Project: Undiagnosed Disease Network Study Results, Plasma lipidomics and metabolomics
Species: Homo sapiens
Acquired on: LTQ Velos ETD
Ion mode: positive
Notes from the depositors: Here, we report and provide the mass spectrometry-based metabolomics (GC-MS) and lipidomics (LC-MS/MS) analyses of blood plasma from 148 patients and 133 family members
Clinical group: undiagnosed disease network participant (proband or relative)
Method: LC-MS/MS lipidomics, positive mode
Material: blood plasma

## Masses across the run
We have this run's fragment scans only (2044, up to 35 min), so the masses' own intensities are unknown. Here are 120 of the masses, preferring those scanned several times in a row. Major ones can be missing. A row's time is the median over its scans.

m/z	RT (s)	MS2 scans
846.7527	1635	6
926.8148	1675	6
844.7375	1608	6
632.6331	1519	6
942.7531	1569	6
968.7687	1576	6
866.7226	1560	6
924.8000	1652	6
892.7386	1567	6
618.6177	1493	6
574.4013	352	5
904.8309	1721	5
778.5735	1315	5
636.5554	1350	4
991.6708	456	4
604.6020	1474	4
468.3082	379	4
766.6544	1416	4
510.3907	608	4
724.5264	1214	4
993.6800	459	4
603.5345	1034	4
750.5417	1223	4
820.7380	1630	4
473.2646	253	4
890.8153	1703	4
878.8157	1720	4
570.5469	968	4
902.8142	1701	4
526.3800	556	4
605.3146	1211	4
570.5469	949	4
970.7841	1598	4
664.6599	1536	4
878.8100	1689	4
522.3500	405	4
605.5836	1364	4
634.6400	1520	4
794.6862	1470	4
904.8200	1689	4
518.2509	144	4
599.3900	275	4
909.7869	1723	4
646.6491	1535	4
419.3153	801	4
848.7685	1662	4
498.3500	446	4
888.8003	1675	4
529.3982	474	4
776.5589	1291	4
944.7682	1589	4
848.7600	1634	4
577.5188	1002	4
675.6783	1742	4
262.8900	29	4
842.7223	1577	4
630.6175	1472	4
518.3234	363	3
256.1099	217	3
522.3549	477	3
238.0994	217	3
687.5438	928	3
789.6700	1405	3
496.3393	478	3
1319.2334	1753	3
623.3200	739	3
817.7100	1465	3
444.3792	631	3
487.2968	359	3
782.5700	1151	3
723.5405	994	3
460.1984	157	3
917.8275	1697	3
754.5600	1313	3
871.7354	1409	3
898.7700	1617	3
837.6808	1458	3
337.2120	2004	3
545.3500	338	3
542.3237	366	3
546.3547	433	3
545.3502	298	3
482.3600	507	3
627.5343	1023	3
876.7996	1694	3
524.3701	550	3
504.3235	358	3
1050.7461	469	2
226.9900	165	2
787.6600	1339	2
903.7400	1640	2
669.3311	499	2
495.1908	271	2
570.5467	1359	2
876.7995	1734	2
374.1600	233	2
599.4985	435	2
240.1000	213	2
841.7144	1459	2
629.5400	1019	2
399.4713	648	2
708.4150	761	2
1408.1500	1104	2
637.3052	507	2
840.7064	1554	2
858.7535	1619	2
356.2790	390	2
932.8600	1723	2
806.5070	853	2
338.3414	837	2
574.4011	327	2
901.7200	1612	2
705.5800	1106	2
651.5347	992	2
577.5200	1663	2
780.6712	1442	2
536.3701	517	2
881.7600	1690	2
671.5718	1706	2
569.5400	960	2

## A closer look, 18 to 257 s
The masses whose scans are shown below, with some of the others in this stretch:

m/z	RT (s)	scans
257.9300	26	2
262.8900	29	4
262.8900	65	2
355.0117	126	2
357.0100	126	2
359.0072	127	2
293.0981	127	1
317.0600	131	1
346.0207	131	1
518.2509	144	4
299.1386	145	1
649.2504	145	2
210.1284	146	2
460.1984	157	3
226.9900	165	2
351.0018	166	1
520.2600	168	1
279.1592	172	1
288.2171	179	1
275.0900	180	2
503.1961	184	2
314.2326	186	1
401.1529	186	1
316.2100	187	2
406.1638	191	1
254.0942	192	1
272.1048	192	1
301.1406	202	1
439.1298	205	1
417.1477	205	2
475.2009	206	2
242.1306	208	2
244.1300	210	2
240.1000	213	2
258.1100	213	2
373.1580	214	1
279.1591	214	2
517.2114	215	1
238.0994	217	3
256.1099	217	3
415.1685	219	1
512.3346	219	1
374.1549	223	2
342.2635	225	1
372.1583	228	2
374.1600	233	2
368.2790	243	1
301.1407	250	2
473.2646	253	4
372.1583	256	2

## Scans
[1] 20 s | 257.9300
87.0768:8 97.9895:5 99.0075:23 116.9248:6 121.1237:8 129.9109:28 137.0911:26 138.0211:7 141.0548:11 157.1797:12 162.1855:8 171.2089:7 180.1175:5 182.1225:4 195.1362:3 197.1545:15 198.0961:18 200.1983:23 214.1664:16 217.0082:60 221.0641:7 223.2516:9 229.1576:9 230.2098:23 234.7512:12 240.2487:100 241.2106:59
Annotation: Not annotated.

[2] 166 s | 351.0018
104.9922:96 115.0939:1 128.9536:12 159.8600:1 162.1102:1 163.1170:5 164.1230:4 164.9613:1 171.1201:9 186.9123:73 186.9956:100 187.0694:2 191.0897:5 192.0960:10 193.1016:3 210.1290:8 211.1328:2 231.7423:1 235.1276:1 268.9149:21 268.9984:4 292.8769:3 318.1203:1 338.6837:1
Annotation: Probably not a sample metabolite as such: salt cluster ion, C8H12O8Na5+. Confidence 0.97.

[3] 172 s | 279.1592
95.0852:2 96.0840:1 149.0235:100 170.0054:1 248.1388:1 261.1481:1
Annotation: Likely formula C16H22O4 ([M+H]+, ion C16H23O4+). Confidence 0.88. Likely class: Benzene and substituted derivatives.
Possible structures for C16H22O4 [M+H]+ (probability): Dibutyl phthalate, CCCCOC(=O)c1ccccc1C(=O)OCCCC (33%); Octyl hydrogen phthalate, CCCCCCCCOC(=O)c1ccccc1C(=O)O (6%); Diisobutyl phthalate, CC(C)COC(=O)c1ccccc1C(=O)OCC(C)C (4%); not listed (57%)
Annotated peaks: m/z 149.0235 C8H5O3+ (loss of C8H18O)

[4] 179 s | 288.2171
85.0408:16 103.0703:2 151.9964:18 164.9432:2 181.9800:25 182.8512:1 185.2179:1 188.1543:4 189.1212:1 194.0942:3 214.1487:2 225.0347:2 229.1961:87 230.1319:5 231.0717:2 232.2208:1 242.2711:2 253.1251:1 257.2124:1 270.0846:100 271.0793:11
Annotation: Best ion formula, uncertain: C15H30NO4+. This scan alone may not settle the call. Some main peaks are unassigned, so the spectrum may be mixed.

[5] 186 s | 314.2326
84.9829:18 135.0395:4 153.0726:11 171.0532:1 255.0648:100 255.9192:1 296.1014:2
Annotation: Best ion formula, uncertain: C17H32NO4+. This scan alone may not settle the call. Some main peaks are unassigned, so the spectrum may be mixed.

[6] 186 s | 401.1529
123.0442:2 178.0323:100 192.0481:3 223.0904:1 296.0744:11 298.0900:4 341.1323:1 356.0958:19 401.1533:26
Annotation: Tentatively CC(=O)OC1C(=O)N(CCN(C)C)c2ccccc2SC1c1ccc(O)cc1 (C21H24N2O4S, [M+H]+). Confidence 0.55.
Possible structures for C21H24N2O4S [M+H]+ (probability): CC(=O)OC1C(=O)N(CCN(C)C)c2ccccc2SC1c1ccc(O)cc1 (55%); N-Desmethyl Diltiazem, CNCCN1C(=O)C(OC(C)=O)C(c2ccc(OC)cc2)Sc2ccccc21 (13%); not listed (32%)
Annotated peaks: m/z 401.1533 precursor; m/z 356.0958 C19H18NO4S+ (loss of C2H7N); m/z 296.0744 C17H14NO2S+ (loss of C4H11NO2); m/z 178.0323 C9H8NOS+

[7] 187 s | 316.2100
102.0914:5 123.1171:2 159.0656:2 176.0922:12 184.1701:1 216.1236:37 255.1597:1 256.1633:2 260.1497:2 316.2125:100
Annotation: Tentatively COC(=O)CCC(=O)OCCN1C(C)(C)CC(O)CC1(C)C (C16H29NO5, [M+H]+). Confidence 0.64.
Possible structures for C16H29NO5 [M+H]+ (probability): COC(=O)CCC(=O)OCCN1C(C)(C)CC(O)CC1(C)C (64%); C=C(CC(=O)OC)OOCCN1C(C)(C)CC(O)CC1(C)C (6%); COC(=O)CCC(=O)OCCN1C(C)(C)CCC(O)C1(C)C (3%); not listed (27%)
Annotated peaks: m/z 316.2125 precursor; m/z 260.1497 C12H22NO5+ (loss of C4H8); m/z 216.1236 C10H18NO4+ (loss of C6H12O); m/z 176.0922 C7H14NO4+ (loss of C9H16O); m/z 159.0656 C7H11O4+ (loss of C9H19NO); m/z 123.1171 C9H15+ (loss of C7H15NO5); m/z 102.0914 C5H12NO+

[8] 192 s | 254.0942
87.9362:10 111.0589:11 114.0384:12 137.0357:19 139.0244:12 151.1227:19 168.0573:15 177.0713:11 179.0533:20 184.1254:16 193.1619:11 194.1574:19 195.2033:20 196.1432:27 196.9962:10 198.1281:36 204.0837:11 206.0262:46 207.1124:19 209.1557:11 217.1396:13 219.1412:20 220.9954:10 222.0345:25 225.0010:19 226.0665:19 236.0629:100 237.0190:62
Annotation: Best ion formula, uncertain: C13H17ClNO2+. This ion alone may not settle the call. Some main peaks are unassigned, so the spectrum may be mixed.

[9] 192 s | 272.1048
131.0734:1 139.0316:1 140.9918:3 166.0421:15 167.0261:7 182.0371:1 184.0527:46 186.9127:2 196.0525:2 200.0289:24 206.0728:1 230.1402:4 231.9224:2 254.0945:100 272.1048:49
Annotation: Likely formula C13H18ClNO3 ([M+H]+, ion C13H19ClNO3+). Confidence 0.76.
Possible structures for C13H18ClNO3 [M+H]+ (probability): CC(NC(C)(CO)CO)C(=O)c1cccc(Cl)c1 (in silico) (11%); CC(NCC(O)C(C)O)C(=O)c1ccc(Cl)cc1 (in silico) (3%); not listed (86%)
Annotated peaks: m/z 272.1048 precursor; m/z 254.0945 C13H17ClNO2+ (loss of H2O); m/z 184.0527 C9H11ClNO+ (loss of C4H8O2); m/z 167.0261 C9H8ClO+ (loss of C4H11NO2); m/z 166.0421 C9H9ClN+ (loss of C4H10O3)

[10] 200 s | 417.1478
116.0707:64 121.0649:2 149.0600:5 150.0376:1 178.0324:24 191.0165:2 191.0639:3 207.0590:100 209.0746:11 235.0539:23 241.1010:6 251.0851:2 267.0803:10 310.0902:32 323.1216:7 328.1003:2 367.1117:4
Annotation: Small ions: 116.0707 C5H10NO2+. Tentative formulas, best first: C21H25N2O5S+, score 0.45.

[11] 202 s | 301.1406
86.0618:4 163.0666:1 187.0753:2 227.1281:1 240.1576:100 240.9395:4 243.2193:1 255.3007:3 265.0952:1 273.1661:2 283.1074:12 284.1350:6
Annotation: Best ion formula, uncertain: C16H22NaO4+. This scan alone may not settle the call. Some main peaks are unassigned, so the spectrum may be mixed.

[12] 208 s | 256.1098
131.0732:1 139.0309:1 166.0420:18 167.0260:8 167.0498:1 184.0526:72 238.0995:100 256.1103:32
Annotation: [M+H]+ of C13H18ClNO2. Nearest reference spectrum Radafaxine, CC1NC(C)(C)COC1(O)c1cccc(Cl)c1; the fit is partial, so an isomer is as likely. Ambiguous: hydroxybupropion (CC(NC(C)(C)CO)C(=O)c1cccc(Cl)c1) fits too.
Annotated peaks: m/z 256.1103 precursor; m/z 238.0995 C13H17ClNO+ (loss of H2O); m/z 184.0526 C9H11ClNO+ (loss of C4H8O); m/z 167.0260 C9H8ClO+ (loss of C4H11NO); m/z 166.0420 C9H9ClN+ (loss of C4H10O2); m/z 139.0309 C8H8Cl+ (loss of C5H11NO2)

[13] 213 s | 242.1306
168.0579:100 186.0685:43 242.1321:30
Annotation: [M+H]+ of C13H20ClNO, probably threo-Dihydrobupropion, CC(NC(C)(C)C)C(O)c1cccc(Cl)c1. Confidence 0.74. Likely class: Benzene and substituted derivatives.
Possible structures for C13H20ClNO [M+H]+ (probability): threo-Dihydrobupropion, CC(NC(C)(C)C)C(O)c1cccc(Cl)c1 (74%); 2-[tert-butyl(methyl)amino]-1-(2-chlorophenyl)ethanol, CN(CC(O)c1ccccc1Cl)C(C)(C)C (in silico) (3%); not listed (23%)
Annotated peaks: m/z 242.1321 precursor; m/z 186.0685 C9H13ClNO+ (piece *NC(C)C(O)c1cccc(Cl)c1); m/z 168.0579 C9H11ClN+ (loss of C4H10O)

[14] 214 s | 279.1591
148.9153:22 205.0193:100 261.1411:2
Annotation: The ion is C16H23O4+. This scan alone may not settle the call. Some main peaks are unassigned, so the spectrum may be mixed.

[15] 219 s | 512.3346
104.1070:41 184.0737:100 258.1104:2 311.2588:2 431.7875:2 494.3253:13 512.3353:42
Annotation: A weak lead: LPC 16:0;O, C24H50NO8P, [M+H]+. Confidence 0.99.
Annotated peaks: m/z 512.3353 precursor; m/z 494.3253 C24H49NO7P+ (loss of H2O); m/z 184.0737 C5H15NO4P+; m/z 104.1070 C5H14NO+

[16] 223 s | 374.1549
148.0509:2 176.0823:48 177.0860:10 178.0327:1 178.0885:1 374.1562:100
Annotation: Tentatively Trazodone, O=c1n(CCCN2CCN(c3cccc(Cl)c3)CC2)nc2ccccn12 (C19H22ClN5O, [M+H]+). The selected precursor is its M+2 isotope peak. Confidence 0.67.

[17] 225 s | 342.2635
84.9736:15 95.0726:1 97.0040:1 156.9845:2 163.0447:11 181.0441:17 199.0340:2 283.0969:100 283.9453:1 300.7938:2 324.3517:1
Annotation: Best ion formula, uncertain: C19H36NO4+. This scan alone may not settle the call. Some main peaks are unassigned, so the spectrum may be mixed.

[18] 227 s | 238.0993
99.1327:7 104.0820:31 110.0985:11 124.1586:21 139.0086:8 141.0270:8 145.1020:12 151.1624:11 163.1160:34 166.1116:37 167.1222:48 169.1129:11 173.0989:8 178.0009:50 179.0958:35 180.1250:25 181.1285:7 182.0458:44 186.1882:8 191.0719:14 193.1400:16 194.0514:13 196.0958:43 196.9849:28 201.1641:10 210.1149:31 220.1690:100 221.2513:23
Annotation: The ion is C13H17ClNO+. This ion alone may not settle the call. Some main peaks are unassigned, so the spectrum may be mixed.

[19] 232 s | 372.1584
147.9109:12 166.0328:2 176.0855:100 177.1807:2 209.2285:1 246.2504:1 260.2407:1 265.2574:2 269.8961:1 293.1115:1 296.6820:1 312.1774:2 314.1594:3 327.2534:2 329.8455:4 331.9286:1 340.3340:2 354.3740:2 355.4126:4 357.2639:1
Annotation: The ion is C19H23ClN5O+. This scan alone may not settle the call. Some main peaks are unassigned, so the spectrum may be mixed.

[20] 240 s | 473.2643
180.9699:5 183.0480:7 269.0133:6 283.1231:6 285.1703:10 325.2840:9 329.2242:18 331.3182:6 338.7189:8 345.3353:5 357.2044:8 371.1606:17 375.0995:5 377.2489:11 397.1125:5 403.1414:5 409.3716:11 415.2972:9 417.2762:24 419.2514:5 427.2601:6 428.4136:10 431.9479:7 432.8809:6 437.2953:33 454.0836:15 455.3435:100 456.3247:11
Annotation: Best ion formula, uncertain: C26H37N2O6+. Some main peaks are unassigned, so the spectrum may be mixed.

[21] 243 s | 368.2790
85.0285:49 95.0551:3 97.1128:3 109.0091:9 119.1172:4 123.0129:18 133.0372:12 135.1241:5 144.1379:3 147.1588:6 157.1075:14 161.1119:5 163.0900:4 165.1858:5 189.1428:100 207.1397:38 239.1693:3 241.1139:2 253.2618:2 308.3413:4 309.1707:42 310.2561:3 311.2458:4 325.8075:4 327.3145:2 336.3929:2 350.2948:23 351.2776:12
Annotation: Best ion formula, uncertain: C21H38NO4+. Some main peaks are unassigned, so the spectrum may be mixed.

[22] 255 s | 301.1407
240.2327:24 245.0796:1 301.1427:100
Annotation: Best ion formula, uncertain: C16H22NaO4+. This ion alone may not settle the call.

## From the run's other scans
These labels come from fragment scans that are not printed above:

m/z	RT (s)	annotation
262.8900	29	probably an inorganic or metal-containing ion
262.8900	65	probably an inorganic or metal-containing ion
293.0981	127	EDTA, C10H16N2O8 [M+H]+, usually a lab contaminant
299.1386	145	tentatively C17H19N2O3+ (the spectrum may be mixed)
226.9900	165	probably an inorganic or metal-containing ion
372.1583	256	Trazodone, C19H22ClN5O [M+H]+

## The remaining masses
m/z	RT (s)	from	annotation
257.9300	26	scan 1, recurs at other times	unknown (perhaps background, or a peak's tail)
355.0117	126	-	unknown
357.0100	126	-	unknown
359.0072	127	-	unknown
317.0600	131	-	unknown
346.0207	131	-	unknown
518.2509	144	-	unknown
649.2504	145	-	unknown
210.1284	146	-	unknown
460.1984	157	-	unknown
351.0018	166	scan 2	probably a salt cluster ion
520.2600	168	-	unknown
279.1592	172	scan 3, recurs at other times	probably C16H22O4 [M+H]+ (perhaps background, or a peak's tail)
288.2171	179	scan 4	tentatively C15H30NO4+ (the spectrum may be mixed)
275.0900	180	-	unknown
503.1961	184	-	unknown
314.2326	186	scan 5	tentatively C17H32NO4+ (the spectrum may be mixed)
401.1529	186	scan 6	tentatively CC(=O)OC1C(=O)N(CCN(C)C)c2ccccc2SC1c1ccc(O)cc1, C21H24N2O4S [M+H]+
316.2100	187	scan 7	tentatively COC(=O)CCC(=O)OCCN1C(C)(C)CC(O)CC1(C)C, C16H29NO5 [M+H]+, usually a lab contaminant
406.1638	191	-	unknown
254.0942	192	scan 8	tentatively C13H17ClNO2+ (the spectrum may be mixed)
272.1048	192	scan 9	probably C13H18ClNO3 [M+H]+
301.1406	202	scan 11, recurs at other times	tentatively C16H22NaO4+ (the spectrum may be mixed) (perhaps background, or a peak's tail)
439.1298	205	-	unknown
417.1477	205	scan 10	unknown
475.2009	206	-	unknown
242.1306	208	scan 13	likely threo-Dihydrobupropion, C13H20ClNO [M+H]+
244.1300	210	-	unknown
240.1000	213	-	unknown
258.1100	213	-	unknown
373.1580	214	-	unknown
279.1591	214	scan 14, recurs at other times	probably C16H23O4+ (the spectrum may be mixed) (perhaps background, or a peak's tail)
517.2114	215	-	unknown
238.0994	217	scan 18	probably C13H17ClNO+ (the spectrum may be mixed)
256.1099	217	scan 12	tentatively Radafaxine or an isomer, C13H18ClNO2 [M+H]+
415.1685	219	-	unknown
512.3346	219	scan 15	tentatively LPC 16:0;O, C24H50NO8P [M+H]+
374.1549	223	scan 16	perhaps an isotope peak of C19H23ClN5O+
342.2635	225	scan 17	tentatively C19H36NO4+ (the spectrum may be mixed)
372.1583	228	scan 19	probably C19H23ClN5O+ (the spectrum may be mixed)
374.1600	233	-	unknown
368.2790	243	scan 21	tentatively C21H38NO4+ (the spectrum may be mixed)
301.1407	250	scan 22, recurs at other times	tentatively C16H22NaO4+ (perhaps background, or a peak's tail)
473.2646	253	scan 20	tentatively C26H37N2O6+ (the spectrum may be mixed)